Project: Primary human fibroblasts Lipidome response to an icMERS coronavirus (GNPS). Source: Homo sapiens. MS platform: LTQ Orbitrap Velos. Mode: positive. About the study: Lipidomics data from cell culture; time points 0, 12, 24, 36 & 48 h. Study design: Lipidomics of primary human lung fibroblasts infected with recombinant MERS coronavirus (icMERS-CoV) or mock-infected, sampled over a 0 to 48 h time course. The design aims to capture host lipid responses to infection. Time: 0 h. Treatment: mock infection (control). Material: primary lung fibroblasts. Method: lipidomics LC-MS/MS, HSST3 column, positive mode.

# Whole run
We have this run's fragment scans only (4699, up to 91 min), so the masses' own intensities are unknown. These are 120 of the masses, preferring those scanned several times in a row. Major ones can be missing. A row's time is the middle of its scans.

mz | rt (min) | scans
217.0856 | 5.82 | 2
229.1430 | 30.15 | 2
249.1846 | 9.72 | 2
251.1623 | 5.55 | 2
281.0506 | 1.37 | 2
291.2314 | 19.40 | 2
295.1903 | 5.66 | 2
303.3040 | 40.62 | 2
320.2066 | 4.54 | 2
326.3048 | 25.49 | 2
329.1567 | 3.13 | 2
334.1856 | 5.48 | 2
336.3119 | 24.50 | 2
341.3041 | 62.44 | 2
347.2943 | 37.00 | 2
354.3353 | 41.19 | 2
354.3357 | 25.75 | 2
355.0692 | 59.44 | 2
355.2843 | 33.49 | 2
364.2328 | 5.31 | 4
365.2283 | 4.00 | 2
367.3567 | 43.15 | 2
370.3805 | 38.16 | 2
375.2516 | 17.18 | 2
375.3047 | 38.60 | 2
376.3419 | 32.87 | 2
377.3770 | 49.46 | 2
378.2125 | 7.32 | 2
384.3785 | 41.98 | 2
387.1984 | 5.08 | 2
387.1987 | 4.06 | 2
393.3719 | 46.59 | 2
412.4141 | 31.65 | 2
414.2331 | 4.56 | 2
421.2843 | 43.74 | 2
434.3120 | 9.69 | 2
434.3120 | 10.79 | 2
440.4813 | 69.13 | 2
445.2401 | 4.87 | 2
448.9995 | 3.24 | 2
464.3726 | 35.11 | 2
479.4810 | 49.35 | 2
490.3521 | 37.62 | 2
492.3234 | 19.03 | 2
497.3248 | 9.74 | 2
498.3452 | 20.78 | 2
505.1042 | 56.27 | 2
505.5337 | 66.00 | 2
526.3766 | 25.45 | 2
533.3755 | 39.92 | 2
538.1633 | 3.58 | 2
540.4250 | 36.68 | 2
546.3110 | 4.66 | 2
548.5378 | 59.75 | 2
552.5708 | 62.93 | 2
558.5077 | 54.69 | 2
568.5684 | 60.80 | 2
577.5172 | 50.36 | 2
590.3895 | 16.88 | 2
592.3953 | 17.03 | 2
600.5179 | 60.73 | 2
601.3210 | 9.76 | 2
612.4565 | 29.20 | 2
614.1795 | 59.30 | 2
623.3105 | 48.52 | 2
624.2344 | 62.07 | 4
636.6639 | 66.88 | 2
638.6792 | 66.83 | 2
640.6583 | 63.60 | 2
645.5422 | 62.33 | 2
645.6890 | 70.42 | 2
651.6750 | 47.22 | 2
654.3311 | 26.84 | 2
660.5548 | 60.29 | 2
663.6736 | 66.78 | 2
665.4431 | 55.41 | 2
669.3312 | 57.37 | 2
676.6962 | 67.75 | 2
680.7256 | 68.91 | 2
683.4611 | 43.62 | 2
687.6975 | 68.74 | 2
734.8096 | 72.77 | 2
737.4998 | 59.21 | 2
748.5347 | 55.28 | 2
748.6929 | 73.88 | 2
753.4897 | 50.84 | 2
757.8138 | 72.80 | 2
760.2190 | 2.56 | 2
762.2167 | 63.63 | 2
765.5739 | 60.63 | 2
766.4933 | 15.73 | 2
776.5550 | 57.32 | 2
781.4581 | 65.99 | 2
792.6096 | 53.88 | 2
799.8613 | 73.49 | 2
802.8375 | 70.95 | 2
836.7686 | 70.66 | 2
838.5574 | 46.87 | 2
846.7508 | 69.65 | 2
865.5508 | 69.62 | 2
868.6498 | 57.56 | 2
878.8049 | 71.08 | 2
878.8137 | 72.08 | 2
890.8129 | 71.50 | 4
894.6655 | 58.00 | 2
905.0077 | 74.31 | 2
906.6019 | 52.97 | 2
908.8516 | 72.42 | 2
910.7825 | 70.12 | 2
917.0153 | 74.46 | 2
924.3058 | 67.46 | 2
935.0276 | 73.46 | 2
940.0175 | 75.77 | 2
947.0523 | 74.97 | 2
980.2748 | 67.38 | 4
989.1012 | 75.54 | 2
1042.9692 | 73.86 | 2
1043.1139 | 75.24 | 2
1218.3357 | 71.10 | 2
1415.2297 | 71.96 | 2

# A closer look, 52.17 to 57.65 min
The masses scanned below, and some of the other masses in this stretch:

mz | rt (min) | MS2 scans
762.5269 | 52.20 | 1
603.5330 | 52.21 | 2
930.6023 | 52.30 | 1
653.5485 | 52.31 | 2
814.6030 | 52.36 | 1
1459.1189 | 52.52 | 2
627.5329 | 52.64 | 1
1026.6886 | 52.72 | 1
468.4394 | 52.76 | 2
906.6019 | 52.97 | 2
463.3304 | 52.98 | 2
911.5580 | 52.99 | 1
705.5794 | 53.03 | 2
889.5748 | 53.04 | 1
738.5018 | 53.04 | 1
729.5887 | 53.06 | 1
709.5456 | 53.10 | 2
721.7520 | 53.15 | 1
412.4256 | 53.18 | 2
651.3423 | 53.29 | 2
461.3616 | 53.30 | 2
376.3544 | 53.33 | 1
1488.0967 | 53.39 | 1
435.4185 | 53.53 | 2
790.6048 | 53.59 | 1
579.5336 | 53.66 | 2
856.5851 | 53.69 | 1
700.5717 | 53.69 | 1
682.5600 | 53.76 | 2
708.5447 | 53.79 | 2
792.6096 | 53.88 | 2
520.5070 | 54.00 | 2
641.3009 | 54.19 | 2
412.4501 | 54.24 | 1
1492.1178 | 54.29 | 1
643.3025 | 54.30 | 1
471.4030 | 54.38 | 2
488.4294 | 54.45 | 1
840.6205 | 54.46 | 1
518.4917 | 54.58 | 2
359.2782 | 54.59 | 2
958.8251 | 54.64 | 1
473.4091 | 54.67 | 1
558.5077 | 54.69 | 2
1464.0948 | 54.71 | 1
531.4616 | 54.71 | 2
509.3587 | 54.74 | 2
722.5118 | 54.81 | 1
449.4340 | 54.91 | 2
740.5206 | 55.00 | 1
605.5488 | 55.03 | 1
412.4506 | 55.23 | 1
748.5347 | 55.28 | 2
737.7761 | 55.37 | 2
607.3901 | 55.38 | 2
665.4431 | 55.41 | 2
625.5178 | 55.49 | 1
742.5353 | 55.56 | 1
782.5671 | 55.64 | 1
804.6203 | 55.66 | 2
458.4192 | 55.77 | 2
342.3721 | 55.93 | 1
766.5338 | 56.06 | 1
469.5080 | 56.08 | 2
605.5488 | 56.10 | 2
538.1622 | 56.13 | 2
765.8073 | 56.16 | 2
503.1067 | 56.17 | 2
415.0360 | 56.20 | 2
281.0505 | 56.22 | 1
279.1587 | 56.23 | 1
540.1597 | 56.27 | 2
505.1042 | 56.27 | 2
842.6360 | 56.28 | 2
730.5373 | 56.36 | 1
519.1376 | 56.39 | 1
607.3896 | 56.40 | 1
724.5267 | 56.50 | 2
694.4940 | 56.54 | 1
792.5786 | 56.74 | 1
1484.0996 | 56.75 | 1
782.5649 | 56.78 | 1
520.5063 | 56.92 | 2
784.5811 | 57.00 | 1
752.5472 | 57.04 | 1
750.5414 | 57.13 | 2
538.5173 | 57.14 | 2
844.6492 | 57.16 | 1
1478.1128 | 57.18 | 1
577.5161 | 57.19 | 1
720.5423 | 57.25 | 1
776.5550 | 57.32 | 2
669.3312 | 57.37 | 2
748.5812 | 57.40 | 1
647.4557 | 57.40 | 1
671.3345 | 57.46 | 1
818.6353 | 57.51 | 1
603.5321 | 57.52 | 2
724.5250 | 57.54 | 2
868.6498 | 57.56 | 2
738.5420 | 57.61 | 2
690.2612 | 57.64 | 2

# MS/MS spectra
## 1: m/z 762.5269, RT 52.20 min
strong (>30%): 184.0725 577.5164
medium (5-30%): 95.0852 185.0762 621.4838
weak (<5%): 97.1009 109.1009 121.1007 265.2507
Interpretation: [M+H]+ of PS 34:1, C40H76NO10P (rule-based lipid annotation).
Peak assignments:
  621.4838: C34H70O7P+
  577.5164: C37H69O4+
  121.1007: C9H13+
  109.1009: C8H13+
  95.0852: C7H11+

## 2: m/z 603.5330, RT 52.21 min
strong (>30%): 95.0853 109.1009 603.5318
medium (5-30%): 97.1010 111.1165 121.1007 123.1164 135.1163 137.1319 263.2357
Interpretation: C39H71O4+; most likely C39H72O5 as [M+H-H2O]+. No structure assigned.
Peak assignments:
  603.5318: C39H71O4+ precursor
  263.2357: C18H31O+
  137.1319: C10H17+
  135.1163: C10H15+
  123.1164: C9H15+
  121.1007: C9H13+
  111.1165: C8H15+
  109.1009: C8H13+
  97.1010: C7H13+
  95.0853: C7H11+

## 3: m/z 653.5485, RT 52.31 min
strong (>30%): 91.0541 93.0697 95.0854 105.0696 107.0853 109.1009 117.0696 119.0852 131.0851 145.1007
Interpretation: Composition C43H73O4+; not identified further. Likely class: Glycerolipids.
Peak assignments:
  145.1007: C11H13+
  131.0851: C10H11+
  119.0852: C9H11+
  117.0696: C9H9+
  109.1009: C8H13+
  107.0853: C8H11+
  105.0696: C8H9+
  95.0854: C7H11+
  93.0697: C7H9+
  91.0541: C7H7+

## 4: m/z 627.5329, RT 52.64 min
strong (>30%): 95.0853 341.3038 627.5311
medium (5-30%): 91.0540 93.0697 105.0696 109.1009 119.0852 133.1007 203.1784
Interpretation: C41H71O4+; most likely C41H72O5 as [M+H-H2O]+. No structure assigned.
Peak assignments:
  627.5311: C41H71O4+ precursor
  341.3038: C21H41O3+
  203.1784: C15H23+
  133.1007: C10H13+
  119.0852: C9H11+
  109.1009: C8H13+
  105.0696: C8H9+
  95.0853: C7H11+
  93.0697: C7H9+
  91.0540: C7H7+

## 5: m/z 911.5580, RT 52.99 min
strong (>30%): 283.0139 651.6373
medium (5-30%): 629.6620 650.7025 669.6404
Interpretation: A weak lead: PI 38:3, C47H85O13P, [M+Na]+. This scan alone may not settle the call.

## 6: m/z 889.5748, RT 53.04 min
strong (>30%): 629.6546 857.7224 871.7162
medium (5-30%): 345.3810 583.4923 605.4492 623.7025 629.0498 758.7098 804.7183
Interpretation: Appears at about the same time as scan 5, and together they fit one molecule, C47H85O13P, as [M+Na]+ there and [M+H]+ here. Probably PI 38:3, C47H85O13P, as [M+H]+. This scan alone may not settle the call.
Peak assignments:
  605.4492: C33H66O7P+
  583.4923: C35H67O6+

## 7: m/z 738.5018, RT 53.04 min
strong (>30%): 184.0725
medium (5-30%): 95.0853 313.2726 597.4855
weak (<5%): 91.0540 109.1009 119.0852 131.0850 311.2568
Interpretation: Composition C41H73NO8P+; not identified further.
Peak assignments:
  597.4855: C39H65O4+
  313.2726: C19H37O3+
  184.0725: C5H15NO4P+
  95.0853: C7H11+

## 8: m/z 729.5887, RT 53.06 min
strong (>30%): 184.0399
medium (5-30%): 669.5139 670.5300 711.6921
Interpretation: C41H82N2O6P+; most likely C41H81N2O6P as [M+H]+. No structure assigned. This scan alone may not settle the call.
Peak assignments:
  184.0399: C11H6NO2+

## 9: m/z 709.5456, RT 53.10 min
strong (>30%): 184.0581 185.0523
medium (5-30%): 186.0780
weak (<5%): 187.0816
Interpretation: Tentative composition C37H78N2O8P+. This scan alone may not settle the call.

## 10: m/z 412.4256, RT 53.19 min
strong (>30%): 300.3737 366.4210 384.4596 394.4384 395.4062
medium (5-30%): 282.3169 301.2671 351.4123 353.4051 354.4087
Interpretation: Tentative composition C25H54N3O+. This scan alone may not settle the call.

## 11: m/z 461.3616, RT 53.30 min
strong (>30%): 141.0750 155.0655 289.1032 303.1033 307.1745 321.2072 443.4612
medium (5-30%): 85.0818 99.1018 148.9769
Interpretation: Composition C29H49O4+; not identified further. This scan alone may not settle the call. Much of the strong signal is not assigned to this ion.

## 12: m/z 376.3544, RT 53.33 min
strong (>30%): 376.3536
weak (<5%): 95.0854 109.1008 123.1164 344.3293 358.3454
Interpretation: Tentative composition C25H46NO+.
Peak assignments:
  376.3536: C25H46NO+ precursor
  358.3454: C25H44N+ loss of H2O
  344.3293: C24H42N+ loss of CH4O
  123.1164: C9H15+
  109.1008: C8H13+
  95.0854: C7H11+

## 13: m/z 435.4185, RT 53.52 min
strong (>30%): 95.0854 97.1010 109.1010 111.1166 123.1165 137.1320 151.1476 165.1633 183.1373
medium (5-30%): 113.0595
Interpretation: Composition C29H55O2+; not identified further.
Peak assignments:
  183.1373: C11H19O2+
  165.1633: C12H21+
  151.1476: C11H19+
  137.1320: C10H17+
  123.1165: C9H15+
  113.0595: C6H9O2+
  111.1166: C8H15+
  109.1010: C8H13+
  97.1010: C7H13+
  95.0854: C7H11+

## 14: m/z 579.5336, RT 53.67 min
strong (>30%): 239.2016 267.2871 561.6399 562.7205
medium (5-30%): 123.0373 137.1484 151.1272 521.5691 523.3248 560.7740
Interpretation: Composition C37H71O4+; not identified further. This scan alone may not settle the call.

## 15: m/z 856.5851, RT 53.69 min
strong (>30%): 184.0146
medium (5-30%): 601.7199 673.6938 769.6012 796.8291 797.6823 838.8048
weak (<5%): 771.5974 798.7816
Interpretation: Tentative composition C50H83NO8P+.
Peak assignments:
  184.0146: C7H7NO3P+

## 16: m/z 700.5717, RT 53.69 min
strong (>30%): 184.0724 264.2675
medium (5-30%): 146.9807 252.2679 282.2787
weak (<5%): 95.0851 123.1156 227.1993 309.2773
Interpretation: Fragments are those of a hexosylceramide. Mass fits HexCer 18:1;O2/16:0, C40H77NO8, as [M+H]+.
Peak assignments:
  282.2787: C18H36NO+
  264.2675: C18H34N+
  252.2679: C17H34N+

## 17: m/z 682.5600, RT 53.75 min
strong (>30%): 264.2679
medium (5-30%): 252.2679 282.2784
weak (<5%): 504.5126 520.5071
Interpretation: C40H76NO7+; most likely C40H77NO8 as [M+H-H2O]+. No structure assigned. Likely class: Sphingolipids.
Peak assignments:
  504.5126: C34H66NO+
  282.2784: C18H36NO+
  264.2679: C18H34N+
  252.2679: C17H34N+

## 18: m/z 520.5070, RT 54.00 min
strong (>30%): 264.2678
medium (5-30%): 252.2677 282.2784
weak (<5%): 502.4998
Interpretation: [M+H-H2O]+ of Cer 18:1;O2/16:0, C34H67NO3 (rule-based lipid annotation).
Peak assignments:
  282.2784: C18H36NO+
  264.2678: C18H34N+
  252.2677: C17H34N+

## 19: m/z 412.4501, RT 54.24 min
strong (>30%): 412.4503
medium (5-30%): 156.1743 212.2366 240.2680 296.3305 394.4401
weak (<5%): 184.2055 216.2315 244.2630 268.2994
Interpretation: C27H58NO+; most likely C27H57NO as [M+H]+. No structure assigned.
Peak assignments:
  412.4503: C27H58NO+ precursor
  394.4401: C27H56N+ loss of H2O
  296.3305: C20H42N+
  268.2994: C18H38N+
  244.2630: C15H34NO+
  240.2680: C16H34N+
  216.2315: C13H30NO+
  212.2366: C14H30N+
  184.2055: C12H26N+
  156.1743: C10H22N+

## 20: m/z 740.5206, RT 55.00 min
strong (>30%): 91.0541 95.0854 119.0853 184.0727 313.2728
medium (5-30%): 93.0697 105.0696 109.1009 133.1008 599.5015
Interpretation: Composition C41H75NO8P+; not identified further.
Peak assignments:
  599.5015: C39H67O4+
  313.2728: C19H37O3+
  184.0727: C5H15NO4P+
  133.1008: C10H13+
  119.0853: C9H11+
  109.1009: C8H13+
  105.0696: C8H9+
  95.0854: C7H11+
  93.0697: C7H9+
  91.0541: C7H7+

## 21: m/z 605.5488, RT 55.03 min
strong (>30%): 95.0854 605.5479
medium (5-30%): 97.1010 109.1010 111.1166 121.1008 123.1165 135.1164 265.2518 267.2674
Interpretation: C39H73O4+; most likely C39H74O5 as [M+H-H2O]+. No structure assigned.
Peak assignments:
  605.5479: C39H73O4+ precursor
  267.2674: C18H35O+
  265.2518: C18H33O+
  135.1164: C10H15+
  123.1165: C9H15+
  121.1008: C9H13+
  111.1166: C8H15+
  109.1010: C8H13+
  97.1010: C7H13+
  95.0854: C7H11+

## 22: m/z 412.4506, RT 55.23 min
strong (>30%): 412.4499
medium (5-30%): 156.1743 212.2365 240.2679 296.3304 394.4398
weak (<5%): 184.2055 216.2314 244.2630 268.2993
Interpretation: C27H58NO+; most likely C27H57NO as [M+H]+. No structure assigned.
Peak assignments:
  412.4499: C27H58NO+ precursor
  394.4398: C27H56N+ loss of H2O
  296.3304: C20H42N+
  268.2993: C18H38N+
  244.2630: C15H34NO+
  240.2679: C16H34N+
  216.2314: C13H30NO+
  212.2365: C14H30N+
  184.2055: C12H26N+
  156.1743: C10H22N+

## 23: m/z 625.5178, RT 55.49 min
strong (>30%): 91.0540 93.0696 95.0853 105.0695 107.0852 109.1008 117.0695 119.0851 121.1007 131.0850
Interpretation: C41H69O4+; most likely C41H70O5 as [M+H-H2O]+. No structure assigned.
Peak assignments:
  131.0850: C10H11+
  121.1007: C9H13+
  119.0851: C9H11+
  117.0695: C9H9+
  109.1008: C8H13+
  107.0852: C8H11+
  105.0695: C8H9+
  95.0853: C7H11+
  93.0696: C7H9+
  91.0540: C7H7+

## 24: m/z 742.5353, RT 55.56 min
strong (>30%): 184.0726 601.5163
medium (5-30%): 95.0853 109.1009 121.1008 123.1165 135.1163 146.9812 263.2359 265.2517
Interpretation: Composition C41H77NO8P+; not identified further.
Peak assignments:
  601.5163: C39H69O4+
  265.2517: C18H33O+
  263.2359: C18H31O+
  184.0726: C5H15NO4P+
  135.1163: C10H15+
  123.1165: C9H15+
  121.1008: C9H13+
  109.1009: C8H13+
  95.0853: C7H11+

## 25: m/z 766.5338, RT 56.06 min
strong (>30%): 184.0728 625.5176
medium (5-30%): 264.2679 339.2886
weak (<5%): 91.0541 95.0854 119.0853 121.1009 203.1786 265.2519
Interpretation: Composition C43H77NO8P+; not identified further. Likely class: Glycerophospholipids.
Peak assignments:
  625.5176: C41H69O4+
  339.2886: C21H39O3+
  264.2679: C18H34N+
  203.1786: C15H23+
  184.0728: C5H15NO4P+
  95.0854: C7H11+

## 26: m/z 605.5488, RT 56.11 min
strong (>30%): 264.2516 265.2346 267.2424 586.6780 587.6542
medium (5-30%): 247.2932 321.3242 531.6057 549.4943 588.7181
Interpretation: Composition C39H73O4+; not identified further. This scan alone may not settle the call.

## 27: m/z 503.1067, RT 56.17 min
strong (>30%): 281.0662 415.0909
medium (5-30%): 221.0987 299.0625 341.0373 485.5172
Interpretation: Reads as siloxane background ion. This scan alone may not settle the call.

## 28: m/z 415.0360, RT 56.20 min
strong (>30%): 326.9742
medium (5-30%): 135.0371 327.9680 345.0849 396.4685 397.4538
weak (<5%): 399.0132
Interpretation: Reads as inorganic or metal-containing ion. This scan alone may not settle the call.

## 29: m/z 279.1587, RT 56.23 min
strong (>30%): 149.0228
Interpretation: [M+H]+ of C16H22O4; a weak lead is Dibutyl phthalate, CCCCOC(=O)c1ccccc1C(=O)OCCCC or something close to it.
Peak assignments:
  149.0228: C8H5O3+
Possible structures for C16H22O4 [M+H]+ (probability):
  Dibutyl phthalate, CCCCOC(=O)c1ccccc1C(=O)OCCCC: 0.41
  Diisobutyl phthalate, CC(C)COC(=O)c1ccccc1C(=O)OCC(C)C: 0.06
  Octyl hydrogen phthalate, CCCCCCCCOC(=O)c1ccccc1C(=O)O: 0.05
  not listed: 0.48

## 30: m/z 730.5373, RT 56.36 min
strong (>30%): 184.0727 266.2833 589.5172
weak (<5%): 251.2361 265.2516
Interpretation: Composition C40H77NO8P+; not identified further.
Peak assignments:
  589.5172: C38H69O4+
  266.2833: C18H36N+
  184.0727: C5H15NO4P+

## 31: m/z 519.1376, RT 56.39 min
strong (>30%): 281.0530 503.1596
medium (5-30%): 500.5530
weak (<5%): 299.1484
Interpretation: Reads as siloxane background ion. This scan alone may not settle the call.

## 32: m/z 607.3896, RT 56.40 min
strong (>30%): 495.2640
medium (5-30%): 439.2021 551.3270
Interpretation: C38H56O4P+; most likely C38H55O4P as [M+H]+. No structure assigned.
Peak assignments:
  551.3270: C34H48O4P+ loss of C4H8
  495.2640: C30H40O4P+
  439.2021: C26H32O4P+
Possible structures for C38H55O4P [M+H]+ (probability):
  CC(C)(C)c1ccc(OP(=O)(Oc2ccc(C(C)(C)C)cc2C(C)(C)C)Oc2ccc(C(C)(C)C)cc2C(C)(C)C)cc1 (in silico): 0.16
  (2-tert-butylphenyl) bis(2,4-ditert-butylphenyl) phosphate, CC(C)(C)c1ccc(OP(=O)(Oc2ccccc2C(C)(C)C)Oc2ccc(C(C)(C)C)cc2C(C)(C)C)c(C(C)(C)C)c1: 0.04
  not listed: 0.80

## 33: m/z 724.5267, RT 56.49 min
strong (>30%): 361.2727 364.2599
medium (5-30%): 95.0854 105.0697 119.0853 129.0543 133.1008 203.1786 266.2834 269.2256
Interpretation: Composition C41H75NO7P+; not identified further.
Peak assignments:
  361.2727: C23H37O3+
  269.2256: C20H29+
  266.2834: C18H36N+
  203.1786: C15H23+
  133.1008: C10H13+
  129.0543: C6H9O3+
  119.0853: C9H11+
  105.0697: C8H9+
  95.0854: C7H11+

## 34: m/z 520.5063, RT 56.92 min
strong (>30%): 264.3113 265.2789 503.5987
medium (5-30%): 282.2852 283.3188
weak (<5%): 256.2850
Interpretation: Composition C34H66NO2+; not identified further. This scan alone may not settle the call. Much of the strong signal is not assigned to this ion.

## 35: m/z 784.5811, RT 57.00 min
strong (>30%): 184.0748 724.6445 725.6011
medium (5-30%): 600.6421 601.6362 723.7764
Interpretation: Tentative composition C44H83NO8P+. Much of the strong signal is not assigned to this ion.

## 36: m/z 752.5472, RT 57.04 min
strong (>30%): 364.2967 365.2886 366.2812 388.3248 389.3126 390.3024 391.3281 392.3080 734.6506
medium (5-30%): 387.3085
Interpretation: Tentative composition C43H77NO7P+. The selected precursor is its M+2 isotope peak.

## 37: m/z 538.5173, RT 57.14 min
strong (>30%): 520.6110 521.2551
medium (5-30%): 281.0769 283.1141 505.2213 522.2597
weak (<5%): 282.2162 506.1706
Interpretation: Tentative composition C34H68NO3+. Much of the strong signal is not assigned to this ion.

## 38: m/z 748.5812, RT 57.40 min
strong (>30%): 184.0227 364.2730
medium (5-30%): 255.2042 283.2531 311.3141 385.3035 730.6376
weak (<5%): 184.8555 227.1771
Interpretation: Tentative composition C41H83NO8P+. This scan alone may not settle the call.
Peak assignments:
  184.0227: C7H6NO5+

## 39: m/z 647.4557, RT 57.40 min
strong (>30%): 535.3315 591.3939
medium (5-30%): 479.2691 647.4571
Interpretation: Likely Irgafos 168, CC(C)(C)c1ccc(OP(Oc2ccc(C(C)(C)C)cc2C(C)(C)C)Oc2ccc(C(C)(C)C)cc2C(C)(C)C)c(C(C)(C)C)c1 or a close isomer (C42H63O3P, [M+H]+).
Peak assignments:
  647.4571: C42H64O3P+ precursor
  591.3939: C38H56O3P+ loss of C4H8
  535.3315: C34H48O3P+
  479.2691: C30H40O3P+
Possible structures for C42H63O3P [M+H]+ (probability):
  Irgafos 168, CC(C)(C)c1ccc(OP(Oc2ccc(C(C)(C)C)cc2C(C)(C)C)Oc2ccc(C(C)(C)C)cc2C(C)(C)C)c(C(C)(C)C)c1: 0.41
  not listed: 0.59

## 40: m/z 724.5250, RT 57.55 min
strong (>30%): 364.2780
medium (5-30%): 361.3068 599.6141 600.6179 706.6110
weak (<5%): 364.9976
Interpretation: Composition C41H75NO7P+; not identified further. This scan alone may not settle the call.
Peak assignments:
  361.3068: C24H41O2+

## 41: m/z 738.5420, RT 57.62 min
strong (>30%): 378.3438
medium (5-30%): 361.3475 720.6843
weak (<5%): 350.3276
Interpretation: Composition C42H77NO7P+; not identified further. This scan alone may not settle the call.

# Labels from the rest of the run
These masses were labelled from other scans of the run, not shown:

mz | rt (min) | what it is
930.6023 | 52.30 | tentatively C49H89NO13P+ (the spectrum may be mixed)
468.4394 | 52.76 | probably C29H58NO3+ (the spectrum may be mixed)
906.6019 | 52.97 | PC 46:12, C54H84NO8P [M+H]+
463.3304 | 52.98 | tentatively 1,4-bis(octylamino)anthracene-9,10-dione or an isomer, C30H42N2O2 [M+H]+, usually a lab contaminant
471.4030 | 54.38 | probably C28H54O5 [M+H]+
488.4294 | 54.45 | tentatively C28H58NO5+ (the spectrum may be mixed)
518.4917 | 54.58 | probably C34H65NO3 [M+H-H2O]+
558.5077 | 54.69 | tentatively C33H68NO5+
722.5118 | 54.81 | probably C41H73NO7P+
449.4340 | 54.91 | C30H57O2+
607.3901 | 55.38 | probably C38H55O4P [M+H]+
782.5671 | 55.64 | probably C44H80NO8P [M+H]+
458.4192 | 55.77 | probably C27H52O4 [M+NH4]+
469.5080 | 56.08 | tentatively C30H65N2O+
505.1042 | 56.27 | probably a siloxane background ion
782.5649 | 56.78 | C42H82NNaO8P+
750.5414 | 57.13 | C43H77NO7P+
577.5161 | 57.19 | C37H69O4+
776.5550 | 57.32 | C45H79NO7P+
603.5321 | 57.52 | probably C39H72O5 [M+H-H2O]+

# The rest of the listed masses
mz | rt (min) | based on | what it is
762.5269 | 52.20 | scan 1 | PS 34:1, C40H76NO10P [M+H]+
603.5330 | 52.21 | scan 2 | probably C39H72O5 [M+H-H2O]+
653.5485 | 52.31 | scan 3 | C43H73O4+
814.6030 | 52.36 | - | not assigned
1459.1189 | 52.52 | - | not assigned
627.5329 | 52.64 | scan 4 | probably C41H72O5 [M+H-H2O]+
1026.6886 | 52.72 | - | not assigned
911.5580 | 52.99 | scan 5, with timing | probably [M+Na]+ of the molecule that gives 889.5748 (likely PI 38:3)
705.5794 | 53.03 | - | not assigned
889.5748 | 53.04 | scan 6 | likely PI 38:3, C47H85O13P [M+H]+
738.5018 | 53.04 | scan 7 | C41H73NO8P+
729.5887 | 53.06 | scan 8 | probably C41H81N2O6P [M+H]+
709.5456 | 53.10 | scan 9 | tentatively C37H78N2O8P+
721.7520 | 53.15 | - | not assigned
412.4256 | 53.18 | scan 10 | tentatively C25H54N3O+
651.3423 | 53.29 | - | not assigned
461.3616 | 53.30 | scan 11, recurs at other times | probably C29H49O4+ (the spectrum may be mixed) (perhaps background, or a peak's tail)
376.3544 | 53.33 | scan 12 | tentatively C25H46NO+
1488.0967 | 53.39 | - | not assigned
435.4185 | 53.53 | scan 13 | C29H55O2+
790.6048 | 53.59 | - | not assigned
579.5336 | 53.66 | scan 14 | probably C37H71O4+
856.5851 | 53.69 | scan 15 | tentatively C50H83NO8P+
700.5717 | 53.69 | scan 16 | HexCer 18:1;O2/16:0, C40H77NO8 [M+H]+
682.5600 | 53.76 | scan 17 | probably C40H77NO8 [M+H-H2O]+
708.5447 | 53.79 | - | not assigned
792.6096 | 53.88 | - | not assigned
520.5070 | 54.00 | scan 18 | Cer 18:1;O2/16:0, C34H67NO3 [M+H-H2O]+
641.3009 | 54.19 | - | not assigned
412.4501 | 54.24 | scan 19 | probably C27H57NO [M+H]+
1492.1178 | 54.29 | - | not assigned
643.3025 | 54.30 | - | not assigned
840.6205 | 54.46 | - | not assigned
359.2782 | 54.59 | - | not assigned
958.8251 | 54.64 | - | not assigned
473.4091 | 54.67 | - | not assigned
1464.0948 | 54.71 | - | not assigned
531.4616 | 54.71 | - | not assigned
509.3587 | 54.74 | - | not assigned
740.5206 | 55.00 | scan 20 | C41H75NO8P+
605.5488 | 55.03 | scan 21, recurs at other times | probably C39H74O5 [M+H-H2O]+ (perhaps background, or a peak's tail)
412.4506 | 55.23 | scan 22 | probably C27H57NO [M+H]+
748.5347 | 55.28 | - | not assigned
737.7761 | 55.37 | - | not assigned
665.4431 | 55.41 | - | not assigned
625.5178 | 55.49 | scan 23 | probably C41H70O5 [M+H-H2O]+
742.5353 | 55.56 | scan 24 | C41H77NO8P+
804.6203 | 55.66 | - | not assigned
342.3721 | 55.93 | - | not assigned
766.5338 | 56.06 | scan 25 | C43H77NO8P+
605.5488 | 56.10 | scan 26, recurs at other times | probably C39H73O4+ (perhaps background, or a peak's tail)
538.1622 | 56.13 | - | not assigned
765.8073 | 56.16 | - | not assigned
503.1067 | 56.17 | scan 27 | probably a siloxane background ion
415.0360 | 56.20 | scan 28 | probably an inorganic or metal-containing ion
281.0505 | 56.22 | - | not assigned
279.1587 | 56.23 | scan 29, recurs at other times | tentatively Dibutyl phthalate or an isomer, C16H22O4 [M+H]+, usually a lab contaminant (perhaps background, or a peak's tail)
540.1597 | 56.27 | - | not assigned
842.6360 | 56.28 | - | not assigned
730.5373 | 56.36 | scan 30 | C40H77NO8P+
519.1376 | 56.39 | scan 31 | probably a siloxane background ion
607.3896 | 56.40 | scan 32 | probably C38H55O4P [M+H]+
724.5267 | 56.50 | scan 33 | C41H75NO7P+
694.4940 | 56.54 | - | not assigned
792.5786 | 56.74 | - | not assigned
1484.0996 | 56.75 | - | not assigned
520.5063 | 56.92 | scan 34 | probably C34H66NO2+ (the spectrum may be mixed)
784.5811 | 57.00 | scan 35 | tentatively C44H83NO8P+ (the spectrum may be mixed)
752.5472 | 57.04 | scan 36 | perhaps an isotope peak of C43H77NO7P+
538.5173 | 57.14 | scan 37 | tentatively C34H68NO3+ (the spectrum may be mixed)
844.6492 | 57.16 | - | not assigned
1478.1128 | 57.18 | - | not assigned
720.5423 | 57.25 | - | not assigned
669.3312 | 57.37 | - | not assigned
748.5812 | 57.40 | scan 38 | tentatively C41H83NO8P+
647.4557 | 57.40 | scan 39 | likely Irgafos 168 or an isomer, C42H63O3P [M+H]+, usually a lab contaminant
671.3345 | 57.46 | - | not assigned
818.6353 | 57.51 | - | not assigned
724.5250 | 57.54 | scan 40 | probably C41H75NO7P+
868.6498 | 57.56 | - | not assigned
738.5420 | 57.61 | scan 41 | probably C42H77NO7P+
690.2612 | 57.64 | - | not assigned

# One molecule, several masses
- At 53.04 min, 2 masses probably come from one molecule, likely PI 38:3 (C47H85O13P): 889.5748 [M+H]+ and 911.5580 [M+Na]+.